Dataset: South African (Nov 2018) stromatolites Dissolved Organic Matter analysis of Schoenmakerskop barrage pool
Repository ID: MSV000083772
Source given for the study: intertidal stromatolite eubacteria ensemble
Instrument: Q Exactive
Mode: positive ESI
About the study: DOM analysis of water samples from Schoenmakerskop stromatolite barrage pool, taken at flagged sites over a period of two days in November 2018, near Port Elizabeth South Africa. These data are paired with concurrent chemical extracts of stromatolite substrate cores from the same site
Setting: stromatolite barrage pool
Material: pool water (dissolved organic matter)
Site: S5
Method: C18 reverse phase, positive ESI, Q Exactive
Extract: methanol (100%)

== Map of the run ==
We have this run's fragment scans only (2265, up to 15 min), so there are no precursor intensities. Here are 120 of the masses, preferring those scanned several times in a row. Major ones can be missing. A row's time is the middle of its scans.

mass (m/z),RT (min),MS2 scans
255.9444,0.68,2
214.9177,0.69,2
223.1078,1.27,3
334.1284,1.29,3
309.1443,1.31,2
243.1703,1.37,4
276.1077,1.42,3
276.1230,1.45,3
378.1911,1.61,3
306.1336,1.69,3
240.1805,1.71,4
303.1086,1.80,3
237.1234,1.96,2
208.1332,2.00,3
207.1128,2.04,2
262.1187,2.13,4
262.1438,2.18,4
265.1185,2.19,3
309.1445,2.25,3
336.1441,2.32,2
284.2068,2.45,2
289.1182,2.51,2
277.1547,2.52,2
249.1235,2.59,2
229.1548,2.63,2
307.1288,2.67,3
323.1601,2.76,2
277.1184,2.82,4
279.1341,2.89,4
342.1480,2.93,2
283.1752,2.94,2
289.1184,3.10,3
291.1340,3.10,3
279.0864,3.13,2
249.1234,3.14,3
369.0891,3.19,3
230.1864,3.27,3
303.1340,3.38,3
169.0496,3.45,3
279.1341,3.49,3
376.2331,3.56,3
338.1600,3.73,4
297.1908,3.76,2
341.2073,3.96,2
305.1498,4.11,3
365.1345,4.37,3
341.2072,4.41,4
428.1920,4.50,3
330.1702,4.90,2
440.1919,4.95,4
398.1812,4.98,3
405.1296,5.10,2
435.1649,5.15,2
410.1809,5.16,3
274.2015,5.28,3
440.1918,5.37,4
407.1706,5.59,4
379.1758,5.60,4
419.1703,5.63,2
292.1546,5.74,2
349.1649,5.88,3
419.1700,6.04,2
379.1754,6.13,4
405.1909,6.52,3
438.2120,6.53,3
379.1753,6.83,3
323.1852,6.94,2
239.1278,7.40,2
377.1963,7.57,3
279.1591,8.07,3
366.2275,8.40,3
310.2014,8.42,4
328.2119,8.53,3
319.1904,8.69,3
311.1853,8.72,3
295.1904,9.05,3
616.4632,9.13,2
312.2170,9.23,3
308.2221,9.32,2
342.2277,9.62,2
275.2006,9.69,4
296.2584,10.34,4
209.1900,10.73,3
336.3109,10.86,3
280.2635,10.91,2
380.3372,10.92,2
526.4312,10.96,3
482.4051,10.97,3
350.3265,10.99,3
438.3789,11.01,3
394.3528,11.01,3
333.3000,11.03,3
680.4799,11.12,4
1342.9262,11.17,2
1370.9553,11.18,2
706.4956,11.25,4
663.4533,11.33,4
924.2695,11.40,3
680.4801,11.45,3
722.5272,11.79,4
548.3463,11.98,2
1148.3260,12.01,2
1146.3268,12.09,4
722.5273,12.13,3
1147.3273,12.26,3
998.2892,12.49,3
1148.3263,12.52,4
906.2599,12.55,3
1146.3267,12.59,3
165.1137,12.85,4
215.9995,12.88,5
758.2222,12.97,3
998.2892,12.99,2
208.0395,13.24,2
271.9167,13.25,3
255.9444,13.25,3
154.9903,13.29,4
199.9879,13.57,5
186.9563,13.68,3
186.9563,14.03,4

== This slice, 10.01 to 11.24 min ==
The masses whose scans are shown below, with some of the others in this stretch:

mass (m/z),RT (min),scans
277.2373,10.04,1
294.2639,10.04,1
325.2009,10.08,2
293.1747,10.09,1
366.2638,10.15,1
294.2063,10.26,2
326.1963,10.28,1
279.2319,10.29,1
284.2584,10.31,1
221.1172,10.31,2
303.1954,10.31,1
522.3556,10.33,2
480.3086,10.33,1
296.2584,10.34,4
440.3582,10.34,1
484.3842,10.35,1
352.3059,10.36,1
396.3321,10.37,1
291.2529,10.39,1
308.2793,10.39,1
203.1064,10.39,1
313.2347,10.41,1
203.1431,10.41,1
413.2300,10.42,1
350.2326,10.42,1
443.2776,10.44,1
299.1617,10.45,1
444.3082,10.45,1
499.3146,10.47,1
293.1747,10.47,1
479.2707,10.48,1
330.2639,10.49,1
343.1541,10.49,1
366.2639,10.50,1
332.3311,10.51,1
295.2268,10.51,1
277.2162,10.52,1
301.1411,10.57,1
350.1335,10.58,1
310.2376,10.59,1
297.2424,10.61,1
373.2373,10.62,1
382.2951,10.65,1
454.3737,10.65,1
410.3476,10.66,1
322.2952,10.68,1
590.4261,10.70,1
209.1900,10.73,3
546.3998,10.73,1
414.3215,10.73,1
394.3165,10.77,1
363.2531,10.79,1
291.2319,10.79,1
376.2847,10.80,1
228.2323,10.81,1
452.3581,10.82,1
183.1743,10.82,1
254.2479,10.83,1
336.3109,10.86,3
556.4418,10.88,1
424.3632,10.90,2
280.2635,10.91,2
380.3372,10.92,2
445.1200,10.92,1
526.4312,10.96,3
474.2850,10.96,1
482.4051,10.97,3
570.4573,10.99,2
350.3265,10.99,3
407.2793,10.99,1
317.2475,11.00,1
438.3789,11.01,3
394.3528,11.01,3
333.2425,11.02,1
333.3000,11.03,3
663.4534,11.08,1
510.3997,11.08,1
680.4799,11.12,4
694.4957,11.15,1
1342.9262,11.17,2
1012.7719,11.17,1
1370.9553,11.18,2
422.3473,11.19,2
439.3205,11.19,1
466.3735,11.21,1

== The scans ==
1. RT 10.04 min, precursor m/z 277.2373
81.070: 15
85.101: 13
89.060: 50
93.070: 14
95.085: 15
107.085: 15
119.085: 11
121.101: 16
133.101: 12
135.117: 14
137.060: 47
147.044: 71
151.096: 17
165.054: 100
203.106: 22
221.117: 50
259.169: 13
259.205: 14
Likely formula C15H32O4 ([M+H]+, ion C15H33O4+).

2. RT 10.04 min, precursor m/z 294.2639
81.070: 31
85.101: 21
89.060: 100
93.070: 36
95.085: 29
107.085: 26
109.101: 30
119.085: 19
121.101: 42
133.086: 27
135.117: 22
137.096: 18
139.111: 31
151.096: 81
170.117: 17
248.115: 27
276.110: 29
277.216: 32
Appears at about the same time as scan 1, and together they fit one molecule, C15H32O4, as [M+H]+ there and [M+NH4]+ here. Tentatively 2-[2-(2-nonoxyethoxy)ethoxy]ethanol, CCCCCCCCCOCCOCCOCCO or a related isomer (C15H32O4, [M+NH4]+). (p = 0.50).
Peaks:
  81.070 C6H9+
  85.101 C6H13+
  93.070 C7H9+
  95.085 C7H11+
  107.085 C8H11+
  109.101 C8H13+
  119.085 C9H11+
  135.117 C10H15+
  137.096 C9H13O+
  139.111 C9H15O+
  151.096 C6H15O4+
Structure candidates for C15H32O4 [M+NH4]+, most likely first:
  2-[2-(2-nonoxyethoxy)ethoxy]ethanol, CCCCCCCCCOCCOCCOCCO (22%)
  2-[2-(2-nonan-2-yloxyethoxy)ethoxy]ethanol, CCCCCCCC(C)OCCOCCOCCO (3%)
  none of these (75%)

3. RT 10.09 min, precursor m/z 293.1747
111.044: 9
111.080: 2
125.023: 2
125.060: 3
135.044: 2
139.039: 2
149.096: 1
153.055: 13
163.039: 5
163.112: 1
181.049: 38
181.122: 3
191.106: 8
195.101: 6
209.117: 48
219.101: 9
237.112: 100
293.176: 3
Likely formula C17H24O4 ([M+H]+, ion C17H25O4+). (p = 0.84).
Peaks:
  111.044 C6H7O2+
  153.055 C8H9O3+
  163.039 C9H7O3+
  181.049 C9H9O4+
  191.106 C12H15O2+
  195.101 C11H15O3+ (loss of C6H10O)
  209.117 C12H17O3+ (loss of C5H8O)
  219.101 C13H15O3+ (loss of C4H10O)
  237.112 C13H17O4+ (loss of C4H8)
  293.176 C17H25O4+ precursor

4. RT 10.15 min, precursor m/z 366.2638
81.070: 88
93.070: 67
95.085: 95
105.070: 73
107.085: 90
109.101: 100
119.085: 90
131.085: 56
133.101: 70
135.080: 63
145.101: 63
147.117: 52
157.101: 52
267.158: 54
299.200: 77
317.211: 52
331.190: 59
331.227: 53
Likely formula C21H32O4 ([M+NH4]+, ion C21H36NO4+). (p = 0.98).
Peaks:
  81.070 C6H9+
  93.070 C7H9+
  95.085 C7H11+
  105.070 C8H9+
  107.085 C8H11+
  109.101 C8H13+
  119.085 C9H11+
  131.085 C10H11+
  145.101 C11H13+
  147.117 C11H15+
  157.101 C12H13+
  299.200 C20H27O2+
  317.211 C20H29O3+
  331.227 C21H31O3+ (loss of H2O + NH3)

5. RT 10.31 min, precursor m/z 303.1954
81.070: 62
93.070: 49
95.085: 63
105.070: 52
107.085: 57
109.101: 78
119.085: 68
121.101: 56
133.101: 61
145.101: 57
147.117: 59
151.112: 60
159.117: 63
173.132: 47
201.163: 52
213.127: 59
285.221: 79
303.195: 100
Ion formula C19H27O3+; adduct and structure open. (p = 1.00).
Peaks:
  81.070 C6H9+
  93.070 C7H9+
  95.085 C7H11+
  105.070 C8H9+
  107.085 C8H11+
  109.101 C8H13+
  119.085 C9H11+
  145.101 C11H13+
  147.117 C11H15+
  151.112 C10H15O+
  159.117 C12H15+
  173.132 C13H17+
  201.163 C15H21+
  213.127 C15H17O+ (loss of C4H10O2)
  303.195 C19H27O3+ precursor

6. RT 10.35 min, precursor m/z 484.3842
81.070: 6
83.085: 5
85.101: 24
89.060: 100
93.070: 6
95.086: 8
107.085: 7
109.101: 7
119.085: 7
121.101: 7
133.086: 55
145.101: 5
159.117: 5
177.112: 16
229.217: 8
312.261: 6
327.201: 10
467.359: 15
Likely formula C24H50O8 ([M+NH4]+, ion C24H54NO8+). (p = 0.98).
Peaks:
  81.070 C6H9+
  83.085 C6H11+
  85.101 C6H13+
  89.060 C4H9O2+
  93.070 C7H9+
  95.086 C7H11+
  107.085 C8H11+
  109.101 C8H13+
  119.085 C9H11+
  145.101 C11H13+
  159.117 C12H15+
  177.112 C8H17O4+
  229.217 C14H29O2+
  327.201 C14H31O8+
  467.359 C24H51O8+ (loss of NH3)
Structure candidates for C24H50O8 [M+NH4]+, most likely first:
  CCCCCCCCCCOCCOCCOCCOCCOCCOCCOCCO (50%)
  none of these (50%)

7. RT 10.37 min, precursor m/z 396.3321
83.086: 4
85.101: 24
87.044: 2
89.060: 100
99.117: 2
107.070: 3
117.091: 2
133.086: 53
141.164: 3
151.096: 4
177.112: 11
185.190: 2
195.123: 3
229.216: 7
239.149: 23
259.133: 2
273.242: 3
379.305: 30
Tentatively 2-[2-[2-[2-(2-decoxyethoxy)ethoxy]ethoxy]ethoxy]ethanol, CCCCCCCCCCOCCOCCOCCOCCOCCO or a related isomer (C20H42O6, [M+NH4]+). (p = 0.51). Class: Organooxygen compounds.
Peaks:
  85.101 C6H13+
  89.060 C4H9O2+
  177.112 C8H17O4+
  239.149 C10H23O6+
  379.305 C20H43O6+ (loss of NH3)

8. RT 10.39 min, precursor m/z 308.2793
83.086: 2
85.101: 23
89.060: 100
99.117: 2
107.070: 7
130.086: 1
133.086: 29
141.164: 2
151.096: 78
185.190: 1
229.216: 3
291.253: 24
Tentatively 2-[2-(2-decoxyethoxy)ethoxy]ethanol, CCCCCCCCCCOCCOCCOCCO or a related isomer (C16H34O4, [M+NH4]+). (p = 0.56). Class: Organooxygen compounds.
Peaks:
  85.101 C6H13+
  107.070 C4H11O3+
  151.096 C6H15O4+
  291.253 C16H35O4+ (loss of NH3)

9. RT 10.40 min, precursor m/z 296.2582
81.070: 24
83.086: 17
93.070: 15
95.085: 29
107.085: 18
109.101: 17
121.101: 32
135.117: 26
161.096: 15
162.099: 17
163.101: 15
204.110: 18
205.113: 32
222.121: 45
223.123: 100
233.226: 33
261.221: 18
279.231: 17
Ion formula C18H34NO2+; adduct and structure open. A better scan would help confirm this. (p = 0.96).
Peaks:
  81.070 C6H9+
  83.086 C6H11+
  93.070 C7H9+
  95.085 C7H11+
  107.085 C8H11+
  109.101 C8H13+
  135.117 C10H15+
  161.096 C11H13O+
  233.226 C17H29+ (loss of CH5NO2)
  261.221 C18H29O+ (loss of H2O + NH3)
  279.231 C18H31O2+ (loss of NH3)

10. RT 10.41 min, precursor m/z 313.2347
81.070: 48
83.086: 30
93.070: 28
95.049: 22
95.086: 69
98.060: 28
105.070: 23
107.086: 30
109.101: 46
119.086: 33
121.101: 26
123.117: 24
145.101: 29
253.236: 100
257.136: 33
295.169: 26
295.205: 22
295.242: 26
Appears at about the same time as scan 8, and together they fit one molecule, C16H34O4, as [M+NH4]+ there and [M+Na]+ here. Going by this scan only: Low-mass fragments fit 109.101 C8H13+, 107.086 C8H11+, 105.070 C8H9+, 98.060 C5H8NO+, 95.086 C7H11+, 95.049 C6H7O+, 93.070 C7H9+, 83.086 C6H11+, 81.070 C6H9+.

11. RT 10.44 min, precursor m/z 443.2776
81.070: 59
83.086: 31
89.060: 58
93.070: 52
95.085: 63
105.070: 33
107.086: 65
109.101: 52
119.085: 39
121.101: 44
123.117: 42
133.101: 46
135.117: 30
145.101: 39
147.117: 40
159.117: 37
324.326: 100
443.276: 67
Likely formula C25H40O5 ([M+Na]+, ion C25H40NaO5+). (p = 0.75).
Peaks:
  81.070 C6H9+
  83.086 C6H11+
  93.070 C7H9+
  95.085 C7H11+
  105.070 C8H9+
  107.086 C8H11+
  109.101 C8H13+
  119.085 C9H11+
  123.117 C9H15+
  135.117 C10H15+
  145.101 C11H13+
  147.117 C11H15+
  159.117 C12H15+
  443.276 C25H40NaO5+ precursor

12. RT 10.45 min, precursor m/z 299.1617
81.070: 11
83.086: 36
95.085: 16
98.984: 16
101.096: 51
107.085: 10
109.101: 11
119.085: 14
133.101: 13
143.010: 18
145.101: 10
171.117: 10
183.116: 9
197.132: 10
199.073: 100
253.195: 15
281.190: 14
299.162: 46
[M+H]+ of C12H27O6P; probably Bis(2-butoxyethyl) hydrogen phosphate, CCCCOCCOP(=O)(O)OCCOCCCC or a near isomer. (p = 0.82).
Peaks:
  81.070 C6H9+
  83.086 C6H11+
  95.085 C7H11+
  98.984 H4O4P+
  101.096 C6H13O+
  107.085 C8H11+
  109.101 C8H13+
  119.085 C9H11+
  143.010 C2H8O5P+
  145.101 C11H13+
  199.073 C6H16O5P+
  299.162 C12H28O6P+ precursor
Structure candidates for C12H27O6P [M+H]+, most likely first:
  Bis(2-butoxyethyl) hydrogen phosphate, CCCCOCCOP(=O)(O)OCCOCCCC (31%)
  none of these (69%)

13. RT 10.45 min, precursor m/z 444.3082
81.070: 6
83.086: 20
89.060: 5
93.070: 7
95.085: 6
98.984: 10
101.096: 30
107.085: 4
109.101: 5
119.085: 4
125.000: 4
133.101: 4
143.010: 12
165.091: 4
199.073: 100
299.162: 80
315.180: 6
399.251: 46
Likely formula C20H43O7P ([M+NH4]+, ion C20H47NO7P+). (p = 0.82).
Peaks:
  81.070 C6H9+
  83.086 C6H11+
  89.060 C4H9O2+
  93.070 C7H9+
  95.085 C7H11+
  98.984 H4O4P+
  101.096 C6H13O+
  107.085 C8H11+
  109.101 C8H13+
  119.085 C9H11+
  143.010 C2H8O5P+
  165.091 C10H13O2+
  199.073 C6H16O5P+
  299.162 C12H28O6P+
  399.251 C18H40O7P+ (loss of C2H7N)
Structure candidates for C20H43O7P [M+NH4]+, most likely first:
  CCCCCCOCCOP(=O)(OCCOCCCC)OCCOCCCC (in silico) (10%)
  none of these (90%)

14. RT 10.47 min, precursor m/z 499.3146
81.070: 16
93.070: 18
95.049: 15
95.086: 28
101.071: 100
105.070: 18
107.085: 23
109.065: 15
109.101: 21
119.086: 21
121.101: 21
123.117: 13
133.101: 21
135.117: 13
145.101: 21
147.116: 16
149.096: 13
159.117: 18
Low-mass fragments fit 159.117 C12H15+, 149.096 C10H13O+, 147.116 C11H15+, 145.101 C11H13+, 135.117 C10H15+, 123.117 C9H15+, 119.086 C9H11+, 109.101 C8H13+, 109.065 C7H9O+, 107.085 C8H11+, 105.070 C8H9+, 101.071 C4H9N2O+, 95.086 C7H11+, 95.049 C6H7O+, 93.070 C7H9+, 81.070 C6H9+. Formula candidates: C22H48N2O8P+, score 0.49.

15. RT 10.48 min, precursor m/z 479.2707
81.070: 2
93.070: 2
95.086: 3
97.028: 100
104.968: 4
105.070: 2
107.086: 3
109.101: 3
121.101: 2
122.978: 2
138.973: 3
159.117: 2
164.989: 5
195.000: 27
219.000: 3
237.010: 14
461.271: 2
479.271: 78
Low-mass fragments fit 97.028 C5H5O2+. Formula candidates: C30H40O3P+, score 0.13.

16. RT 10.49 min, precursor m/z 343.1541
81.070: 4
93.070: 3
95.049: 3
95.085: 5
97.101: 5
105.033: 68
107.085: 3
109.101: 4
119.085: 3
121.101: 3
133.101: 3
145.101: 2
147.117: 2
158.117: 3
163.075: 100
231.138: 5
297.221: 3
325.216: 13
Tentatively Di(propylene glycol) dibenzoate, CC(COCC(C)OC(=O)c1ccccc1)OC(=O)c1ccccc1 (C20H22O5, [M+H]+). (p = 0.57). Class: Benzene and substituted derivatives.
Peaks:
  81.070 C6H9+
  95.085 C7H11+
  97.101 C7H13+
  105.033 C7H5O+
  163.075 C10H11O2+
  231.138 C15H19O2+
Structure candidates for C20H22O5 [M+H]+, most likely first:
  Di(propylene glycol) dibenzoate, CC(COCC(C)OC(=O)c1ccccc1)OC(=O)c1ccccc1 (57%)
  2-(2-benzoyloxypropoxy)propyl benzoate, CC(COC(=O)c1ccccc1)OCC(C)OC(=O)c1ccccc1 (11%)
  3-(3-benzoyloxypropoxy)propyl benzoate, O=C(OCCCOCCCOC(=O)c1ccccc1)c1ccccc1 (10%)
  2-(1-benzoyloxypropan-2-yloxy)propyl benzoate, CC(COC(=O)c1ccccc1)OC(C)COC(=O)c1ccccc1 (9%)
  none of these (13%)

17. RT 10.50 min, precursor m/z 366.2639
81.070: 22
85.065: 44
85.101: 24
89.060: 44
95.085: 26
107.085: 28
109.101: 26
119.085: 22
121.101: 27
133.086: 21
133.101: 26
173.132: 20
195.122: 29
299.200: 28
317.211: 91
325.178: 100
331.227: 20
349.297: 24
Likely formula C21H32O4 ([M+NH4]+, ion C21H36NO4+). (p = 0.97).
Peaks:
  81.070 C6H9+
  85.065 C5H9O+
  85.101 C6H13+
  95.085 C7H11+
  107.085 C8H11+
  109.101 C8H13+
  119.085 C9H11+
  173.132 C13H17+
  299.200 C20H27O2+
  317.211 C20H29O3+
  331.227 C21H31O3+ (loss of H2O + NH3)

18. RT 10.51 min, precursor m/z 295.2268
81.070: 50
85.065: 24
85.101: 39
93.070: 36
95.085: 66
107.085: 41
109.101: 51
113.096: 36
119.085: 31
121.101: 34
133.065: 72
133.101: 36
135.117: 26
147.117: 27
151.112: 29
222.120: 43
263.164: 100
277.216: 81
Ion formula C18H31O3+; adduct and structure open. (p = 1.00).
Peaks:
  81.070 C6H9+
  85.065 C5H9O+
  85.101 C6H13+
  93.070 C7H9+
  95.085 C7H11+
  107.085 C8H11+
  109.101 C8H13+
  113.096 C7H13O+
  119.085 C9H11+
  133.065 C9H9O+
  135.117 C10H15+
  147.117 C11H15+
  151.112 C10H15O+
  277.216 C18H29O2+ (loss of H2O)

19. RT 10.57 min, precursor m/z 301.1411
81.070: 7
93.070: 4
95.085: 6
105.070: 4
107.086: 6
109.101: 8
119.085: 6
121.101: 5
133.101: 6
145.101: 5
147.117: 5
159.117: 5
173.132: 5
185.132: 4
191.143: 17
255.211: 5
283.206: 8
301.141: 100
Best ion formula, uncertain: C16H22NaO4+. (p = 0.81).
Peaks:
  81.070 C6H9+
  93.070 C7H9+
  95.085 C7H11+
  105.070 C8H9+
  107.086 C8H11+
  109.101 C8H13+
  119.085 C9H11+
  145.101 C11H13+
  147.117 C11H15+
  159.117 C12H15+
  173.132 C13H17+
  185.132 C14H17+
  191.143 C13H19O+
  301.141 C16H22NaO4+ precursor

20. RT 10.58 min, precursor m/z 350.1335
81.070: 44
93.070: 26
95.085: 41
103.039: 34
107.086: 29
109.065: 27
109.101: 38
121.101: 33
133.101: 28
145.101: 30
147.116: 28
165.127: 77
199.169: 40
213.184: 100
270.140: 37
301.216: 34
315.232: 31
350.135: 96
Low-mass fragments fit 165.127 C11H17O+, 147.116 C11H15+, 145.101 C11H13+, 109.101 C8H13+, 109.065 C7H9O+, 107.086 C8H11+, 103.039 C4H7O3+, 95.085 C7H11+, 93.070 C7H9+, 81.070 C6H9+.

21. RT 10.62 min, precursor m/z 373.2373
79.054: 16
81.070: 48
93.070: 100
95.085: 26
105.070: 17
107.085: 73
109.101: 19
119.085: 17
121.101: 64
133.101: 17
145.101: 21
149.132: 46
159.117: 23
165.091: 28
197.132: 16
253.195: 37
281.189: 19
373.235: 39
Ion formula C23H33O4+; adduct and structure open. (p = 1.00).
Peaks:
  79.054 C6H7+
  81.070 C6H9+
  93.070 C7H9+
  95.085 C7H11+
  105.070 C8H9+
  107.085 C8H11+
  109.101 C8H13+
  119.085 C9H11+
  145.101 C11H13+
  149.132 C11H17+
  159.117 C12H15+
  165.091 C10H13O2+
  197.132 C15H17+
  253.195 C19H25+
  281.189 C20H25O+ (loss of C3H8O3)
  373.235 C23H33O4+ precursor

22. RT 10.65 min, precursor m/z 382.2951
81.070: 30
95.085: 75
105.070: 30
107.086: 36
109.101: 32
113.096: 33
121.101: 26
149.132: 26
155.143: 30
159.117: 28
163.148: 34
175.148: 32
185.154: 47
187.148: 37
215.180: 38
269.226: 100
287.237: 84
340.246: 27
Likely formula C22H36O4 ([M+NH4]+, ion C22H40NO4+). (p = 0.97).
Peaks:
  81.070 C6H9+
  95.085 C7H11+
  105.070 C8H9+
  107.086 C8H11+
  109.101 C8H13+
  113.096 C7H13O+
  149.132 C11H17+
  155.143 C10H19O+
  159.117 C12H15+
  163.148 C12H19+
  175.148 C13H19+
  185.154 C11H21O2+
  187.148 C14H19+
  269.226 C20H29+
  287.237 C20H31O+

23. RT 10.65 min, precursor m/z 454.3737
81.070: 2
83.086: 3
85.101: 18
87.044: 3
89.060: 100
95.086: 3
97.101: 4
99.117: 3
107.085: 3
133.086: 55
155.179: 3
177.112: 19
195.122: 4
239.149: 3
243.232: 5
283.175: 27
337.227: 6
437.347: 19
Tentatively CCCCCCCCCCCOCCOCCOCCOCCOCCOCCO or a related isomer (C23H48O7, [M+NH4]+). (p = 0.66). Class: Organooxygen compounds.
Peaks:
  85.101 C6H13+
  89.060 C4H9O2+
  177.112 C8H17O4+
  243.232 C15H31O2+
  283.175 C12H27O7+
  437.347 C23H49O7+ (loss of NH3)

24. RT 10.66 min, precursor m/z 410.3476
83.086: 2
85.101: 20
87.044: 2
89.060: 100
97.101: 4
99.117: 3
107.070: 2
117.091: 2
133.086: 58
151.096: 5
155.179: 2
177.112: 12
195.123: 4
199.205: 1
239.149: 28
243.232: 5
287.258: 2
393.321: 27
Tentatively 2-[2-[2-[2-(2-undecoxyethoxy)ethoxy]ethoxy]ethoxy]ethanol, CCCCCCCCCCCOCCOCCOCCOCCOCCO or a related isomer (C21H44O6, [M+NH4]+). (p = 0.66). Class: Organooxygen compounds.
Peaks:
  85.101 C6H13+
  151.096 C6H15O4+
  239.149 C10H23O6+
  393.321 C21H45O6+ (loss of NH3)

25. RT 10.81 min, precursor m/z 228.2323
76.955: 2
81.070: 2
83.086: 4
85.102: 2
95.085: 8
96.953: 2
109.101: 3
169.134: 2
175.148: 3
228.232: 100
Ion formula C14H30NO+; adduct and structure open. (p = 0.99).
Peaks:
  81.070 C6H9+
  83.086 C6H11+
  85.102 C6H13+
  95.085 C7H11+
  109.101 C8H13+
  228.232 C14H30NO+ precursor

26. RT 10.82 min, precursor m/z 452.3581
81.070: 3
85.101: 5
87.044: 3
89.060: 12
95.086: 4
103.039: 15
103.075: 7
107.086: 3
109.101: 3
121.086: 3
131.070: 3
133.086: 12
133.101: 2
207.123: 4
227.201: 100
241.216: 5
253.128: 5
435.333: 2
Likely formula C23H46O7 ([M+NH4]+, ion C23H50NO7+). (p = 1.00).
Peaks:
  85.101 C6H13+
  89.060 C4H9O2+
  103.039 C4H7O3+
  103.075 C5H11O2+
  207.123 C9H19O5+
  227.201 C14H27O2+
  241.216 C15H29O2+
  253.128 C10H21O7+

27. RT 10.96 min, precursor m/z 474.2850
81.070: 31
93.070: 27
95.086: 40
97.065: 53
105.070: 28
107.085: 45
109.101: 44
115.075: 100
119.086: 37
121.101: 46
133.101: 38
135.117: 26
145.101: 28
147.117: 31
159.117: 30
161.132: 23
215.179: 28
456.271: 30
Ion formula C27H40NO6+; adduct and structure open. (p = 1.00).
Peaks:
  81.070 C6H9+
  93.070 C7H9+
  95.086 C7H11+
  97.065 C6H9O+
  105.070 C8H9+
  107.085 C8H11+
  109.101 C8H13+
  115.075 C6H11O2+
  119.086 C9H11+
  135.117 C10H15+
  145.101 C11H13+
  147.117 C11H15+
  159.117 C12H15+
  161.132 C12H17+
  215.179 C16H23+

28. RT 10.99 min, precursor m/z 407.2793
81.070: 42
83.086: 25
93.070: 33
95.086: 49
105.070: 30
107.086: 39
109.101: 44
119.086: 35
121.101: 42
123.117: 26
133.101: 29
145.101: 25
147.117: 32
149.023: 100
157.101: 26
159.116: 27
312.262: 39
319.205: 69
Likely formula C24H38O5 ([M+H]+, ion C24H39O5+). (p = 0.93).
Peaks:
  81.070 C6H9+
  83.086 C6H11+
  93.070 C7H9+
  95.086 C7H11+
  105.070 C8H9+
  107.086 C8H11+
  109.101 C8H13+
  119.086 C9H11+
  123.117 C9H15+
  145.101 C11H13+
  147.117 C11H15+
  149.023 C8H5O3+
  157.101 C12H13+
  159.116 C12H15+
  319.205 C23H27O+

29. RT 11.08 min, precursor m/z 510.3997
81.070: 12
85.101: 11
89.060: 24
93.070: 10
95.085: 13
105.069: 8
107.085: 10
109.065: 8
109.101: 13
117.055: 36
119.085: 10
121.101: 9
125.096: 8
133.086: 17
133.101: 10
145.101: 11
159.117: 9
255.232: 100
Likely formula C26H52O8 ([M+NH4]+, ion C26H56NO8+). (p = 0.96).
Peaks:
  81.070 C6H9+
  85.101 C6H13+
  89.060 C4H9O2+
  93.070 C7H9+
  95.085 C7H11+
  105.069 C8H9+
  107.085 C8H11+
  109.065 C7H9O+
  109.101 C8H13+
  117.055 C5H9O3+
  119.085 C9H11+
  125.096 C8H13O+
  145.101 C11H13+
  159.117 C12H15+
  255.232 C16H31O2+
Structure candidates for C26H52O8 [M+NH4]+, most likely first:
  CCCCCCCCCCCCCC(=O)OCCOCCOCCOCCOCCOCCO (10%)
  none of these (90%)

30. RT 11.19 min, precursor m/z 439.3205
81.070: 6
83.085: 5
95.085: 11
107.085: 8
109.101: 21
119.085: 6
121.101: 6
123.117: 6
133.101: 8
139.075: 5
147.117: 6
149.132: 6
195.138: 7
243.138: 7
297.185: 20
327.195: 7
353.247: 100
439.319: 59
Best ion formula, uncertain: C29H43O3+. (p = 0.65).
Peaks:
  81.070 C6H9+
  83.085 C6H11+
  95.085 C7H11+
  107.085 C8H11+
  109.101 C8H13+
  119.085 C9H11+
  123.117 C9H15+
  139.075 C8H11O2+
  147.117 C11H15+
  149.132 C11H17+
  195.138 C12H19O2+
  243.138 C16H19O2+
  297.185 C20H25O2+
  327.195 C21H27O3+
  353.247 C24H33O2+ (loss of C5H10O)
  439.319 C29H43O3+ precursor

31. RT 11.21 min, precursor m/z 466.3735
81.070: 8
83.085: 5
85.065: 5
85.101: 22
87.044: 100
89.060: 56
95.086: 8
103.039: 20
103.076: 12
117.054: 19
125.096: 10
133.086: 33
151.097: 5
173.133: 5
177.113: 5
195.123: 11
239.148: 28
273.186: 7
Likely formula C24H48O7 ([M+NH4]+, ion C24H52NO7+). (p = 0.96).
Peaks:
  81.070 C6H9+
  83.085 C6H11+
  85.065 C5H9O+
  85.101 C6H13+
  87.044 C4H7O2+
  95.086 C7H11+
  103.039 C4H7O3+
  103.076 C5H11O2+
  117.054 C5H9O3+
  125.096 C8H13O+
  151.097 C6H15O4+
  195.123 C8H19O5+
  239.148 C10H23O6+
Structure candidates for C24H48O7 [M+NH4]+, most likely first:
  CCCCCCCCCCCCOCCOCCOCCOCCOCCC(=O)OC (10%)
  CCCCCCCCCCCCOCCOCCOCCOCCOCCOC(C)=O (5%)
  none of these (85%)

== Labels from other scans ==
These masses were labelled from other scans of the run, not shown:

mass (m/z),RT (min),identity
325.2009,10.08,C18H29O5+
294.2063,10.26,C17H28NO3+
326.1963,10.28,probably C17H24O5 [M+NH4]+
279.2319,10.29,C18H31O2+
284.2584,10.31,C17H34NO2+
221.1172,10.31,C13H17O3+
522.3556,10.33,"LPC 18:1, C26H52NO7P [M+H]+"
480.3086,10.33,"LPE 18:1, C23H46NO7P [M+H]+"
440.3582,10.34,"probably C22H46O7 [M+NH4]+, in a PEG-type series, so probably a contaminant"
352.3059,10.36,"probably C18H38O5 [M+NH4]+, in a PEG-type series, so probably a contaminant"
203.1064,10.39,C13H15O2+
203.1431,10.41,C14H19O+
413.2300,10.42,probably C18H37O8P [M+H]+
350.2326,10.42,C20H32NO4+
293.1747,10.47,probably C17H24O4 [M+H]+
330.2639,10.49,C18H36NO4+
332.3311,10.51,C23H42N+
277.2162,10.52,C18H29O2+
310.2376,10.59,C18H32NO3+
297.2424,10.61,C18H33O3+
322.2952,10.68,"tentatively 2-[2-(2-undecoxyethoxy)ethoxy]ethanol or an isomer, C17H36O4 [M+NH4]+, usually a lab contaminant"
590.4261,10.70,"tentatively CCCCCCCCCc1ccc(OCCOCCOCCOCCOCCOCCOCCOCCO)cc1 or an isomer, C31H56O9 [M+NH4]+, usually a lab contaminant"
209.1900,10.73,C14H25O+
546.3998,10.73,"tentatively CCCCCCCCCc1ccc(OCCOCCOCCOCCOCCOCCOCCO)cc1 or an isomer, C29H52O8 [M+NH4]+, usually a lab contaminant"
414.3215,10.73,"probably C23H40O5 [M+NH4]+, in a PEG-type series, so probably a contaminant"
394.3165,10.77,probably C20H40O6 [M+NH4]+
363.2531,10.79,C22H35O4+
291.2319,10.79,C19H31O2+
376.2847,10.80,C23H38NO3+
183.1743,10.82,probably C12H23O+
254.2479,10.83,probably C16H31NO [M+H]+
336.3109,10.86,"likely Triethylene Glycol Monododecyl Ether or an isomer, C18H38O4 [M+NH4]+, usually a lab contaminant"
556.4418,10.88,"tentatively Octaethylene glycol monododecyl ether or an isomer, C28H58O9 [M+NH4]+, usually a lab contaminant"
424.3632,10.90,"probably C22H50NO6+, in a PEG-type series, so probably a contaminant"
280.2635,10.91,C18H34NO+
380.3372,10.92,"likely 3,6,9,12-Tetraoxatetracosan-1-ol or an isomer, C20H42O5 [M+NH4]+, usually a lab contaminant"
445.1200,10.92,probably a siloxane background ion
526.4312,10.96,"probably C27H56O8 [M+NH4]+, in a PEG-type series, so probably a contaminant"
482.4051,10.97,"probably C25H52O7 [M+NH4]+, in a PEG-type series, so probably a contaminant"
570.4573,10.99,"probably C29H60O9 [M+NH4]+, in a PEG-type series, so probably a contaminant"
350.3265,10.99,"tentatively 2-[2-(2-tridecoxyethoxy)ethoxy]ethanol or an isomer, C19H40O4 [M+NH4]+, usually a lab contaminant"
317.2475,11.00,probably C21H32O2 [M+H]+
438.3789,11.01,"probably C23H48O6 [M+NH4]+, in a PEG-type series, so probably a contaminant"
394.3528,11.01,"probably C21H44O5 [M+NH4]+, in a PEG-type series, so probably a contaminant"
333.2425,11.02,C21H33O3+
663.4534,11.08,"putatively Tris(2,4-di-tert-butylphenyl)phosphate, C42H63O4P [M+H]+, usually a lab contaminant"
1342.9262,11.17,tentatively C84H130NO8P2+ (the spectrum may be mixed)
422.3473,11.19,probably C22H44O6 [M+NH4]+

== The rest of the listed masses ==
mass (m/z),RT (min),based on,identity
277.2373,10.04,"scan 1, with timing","probably [M+H]+ of the molecule that gives 294.2639 (tentatively 2-[2-(2-nonoxyethoxy)ethoxy]ethanol or an isomer), usually a lab contaminant"
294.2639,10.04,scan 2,"tentatively 2-[2-(2-nonoxyethoxy)ethoxy]ethanol or an isomer, C15H32O4 [M+NH4]+, usually a lab contaminant"
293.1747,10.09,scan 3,probably C17H24O4 [M+H]+
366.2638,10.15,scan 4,probably C21H32O4 [M+NH4]+
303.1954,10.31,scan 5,C19H27O3+
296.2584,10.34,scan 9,probably C18H34NO2+
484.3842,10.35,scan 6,"probably C24H50O8 [M+NH4]+, in a PEG-type series, so probably a contaminant"
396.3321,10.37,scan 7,"tentatively 2-[2-[2-[2-(2-decoxyethoxy)ethoxy]ethoxy]ethoxy]ethanol or an isomer, C20H42O6 [M+NH4]+, usually a lab contaminant"
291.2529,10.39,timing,"probably [M+H]+ of the molecule that gives 308.2793 (tentatively 2-[2-(2-decoxyethoxy)ethoxy]ethanol or an isomer), usually a lab contaminant"
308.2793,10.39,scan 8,"tentatively 2-[2-(2-decoxyethoxy)ethoxy]ethanol or an isomer, C16H34O4 [M+NH4]+, usually a lab contaminant"
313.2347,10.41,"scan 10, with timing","probably [M+Na]+ of the molecule that gives 308.2793 (tentatively 2-[2-(2-decoxyethoxy)ethoxy]ethanol or an isomer), usually a lab contaminant"
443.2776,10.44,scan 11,probably C25H40O5 [M+Na]+
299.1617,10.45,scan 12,"likely Bis(2-butoxyethyl) hydrogen phosphate or an isomer, C12H27O6P [M+H]+, usually a lab contaminant"
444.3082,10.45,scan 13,probably C20H43O7P [M+NH4]+
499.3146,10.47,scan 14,unassigned
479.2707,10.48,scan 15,unassigned
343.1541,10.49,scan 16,"tentatively Di(propylene glycol) dibenzoate, C20H22O5 [M+H]+, usually a lab contaminant"
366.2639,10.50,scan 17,probably C21H32O4 [M+NH4]+
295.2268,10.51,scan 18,C18H31O3+
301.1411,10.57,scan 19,tentatively C16H22NaO4+
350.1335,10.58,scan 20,unassigned
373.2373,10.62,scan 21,C23H33O4+
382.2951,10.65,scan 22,probably C22H36O4 [M+NH4]+
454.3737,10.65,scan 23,"tentatively CCCCCCCCCCCOCCOCCOCCOCCOCCOCCO or an isomer, C23H48O7 [M+NH4]+, usually a lab contaminant"
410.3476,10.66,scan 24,"tentatively 2-[2-[2-[2-(2-undecoxyethoxy)ethoxy]ethoxy]ethoxy]ethanol or an isomer, C21H44O6 [M+NH4]+, usually a lab contaminant"
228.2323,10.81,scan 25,C14H30NO+
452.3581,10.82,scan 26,probably C23H46O7 [M+NH4]+
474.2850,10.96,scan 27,C27H40NO6+
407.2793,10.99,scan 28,probably C24H38O5 [M+H]+
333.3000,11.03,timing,"probably [M+H]+ of the molecule that gives 350.3265 (tentatively 2-[2-(2-tridecoxyethoxy)ethoxy]ethanol or an isomer), usually a lab contaminant"
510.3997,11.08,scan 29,probably C26H52O8 [M+NH4]+
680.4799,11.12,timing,"probably [M+NH4]+ of the molecule that gives 663.4534 (putatively Tris(2,4-di-tert-butylphenyl)phosphate), usually a lab contaminant"
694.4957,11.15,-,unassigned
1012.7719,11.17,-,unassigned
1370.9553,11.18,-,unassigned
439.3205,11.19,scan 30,tentatively C29H43O3+
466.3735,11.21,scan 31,probably C24H48O7 [M+NH4]+

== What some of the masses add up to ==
- At 10.04 min, 2 masses probably come from one molecule, tentatively 2-[2-(2-nonoxyethoxy)ethoxy]ethanol or an isomer (C15H32O4), usually a lab contaminant: 294.2639 [M+NH4]+ and 277.2373 [M+H]+.
- At 10.39 min, 3 masses probably come from one molecule, tentatively 2-[2-(2-decoxyethoxy)ethoxy]ethanol or an isomer (C16H34O4), usually a lab contaminant: 308.2793 [M+NH4]+, 291.2529 [M+H]+ and 313.2347 [M+Na]+.
- At 10.99 min, 2 masses probably come from one molecule, tentatively 2-[2-(2-tridecoxyethoxy)ethoxy]ethanol or an isomer (C19H40O4), usually a lab contaminant: 350.3265 [M+NH4]+ and 333.3000 [M+H]+.
- At 11.08 min, 2 masses probably come from one molecule, putatively Tris(2,4-di-tert-butylphenyl)phosphate (C42H63O4P), usually a lab contaminant: 663.4534 [M+H]+ and 680.4799 [M+NH4]+.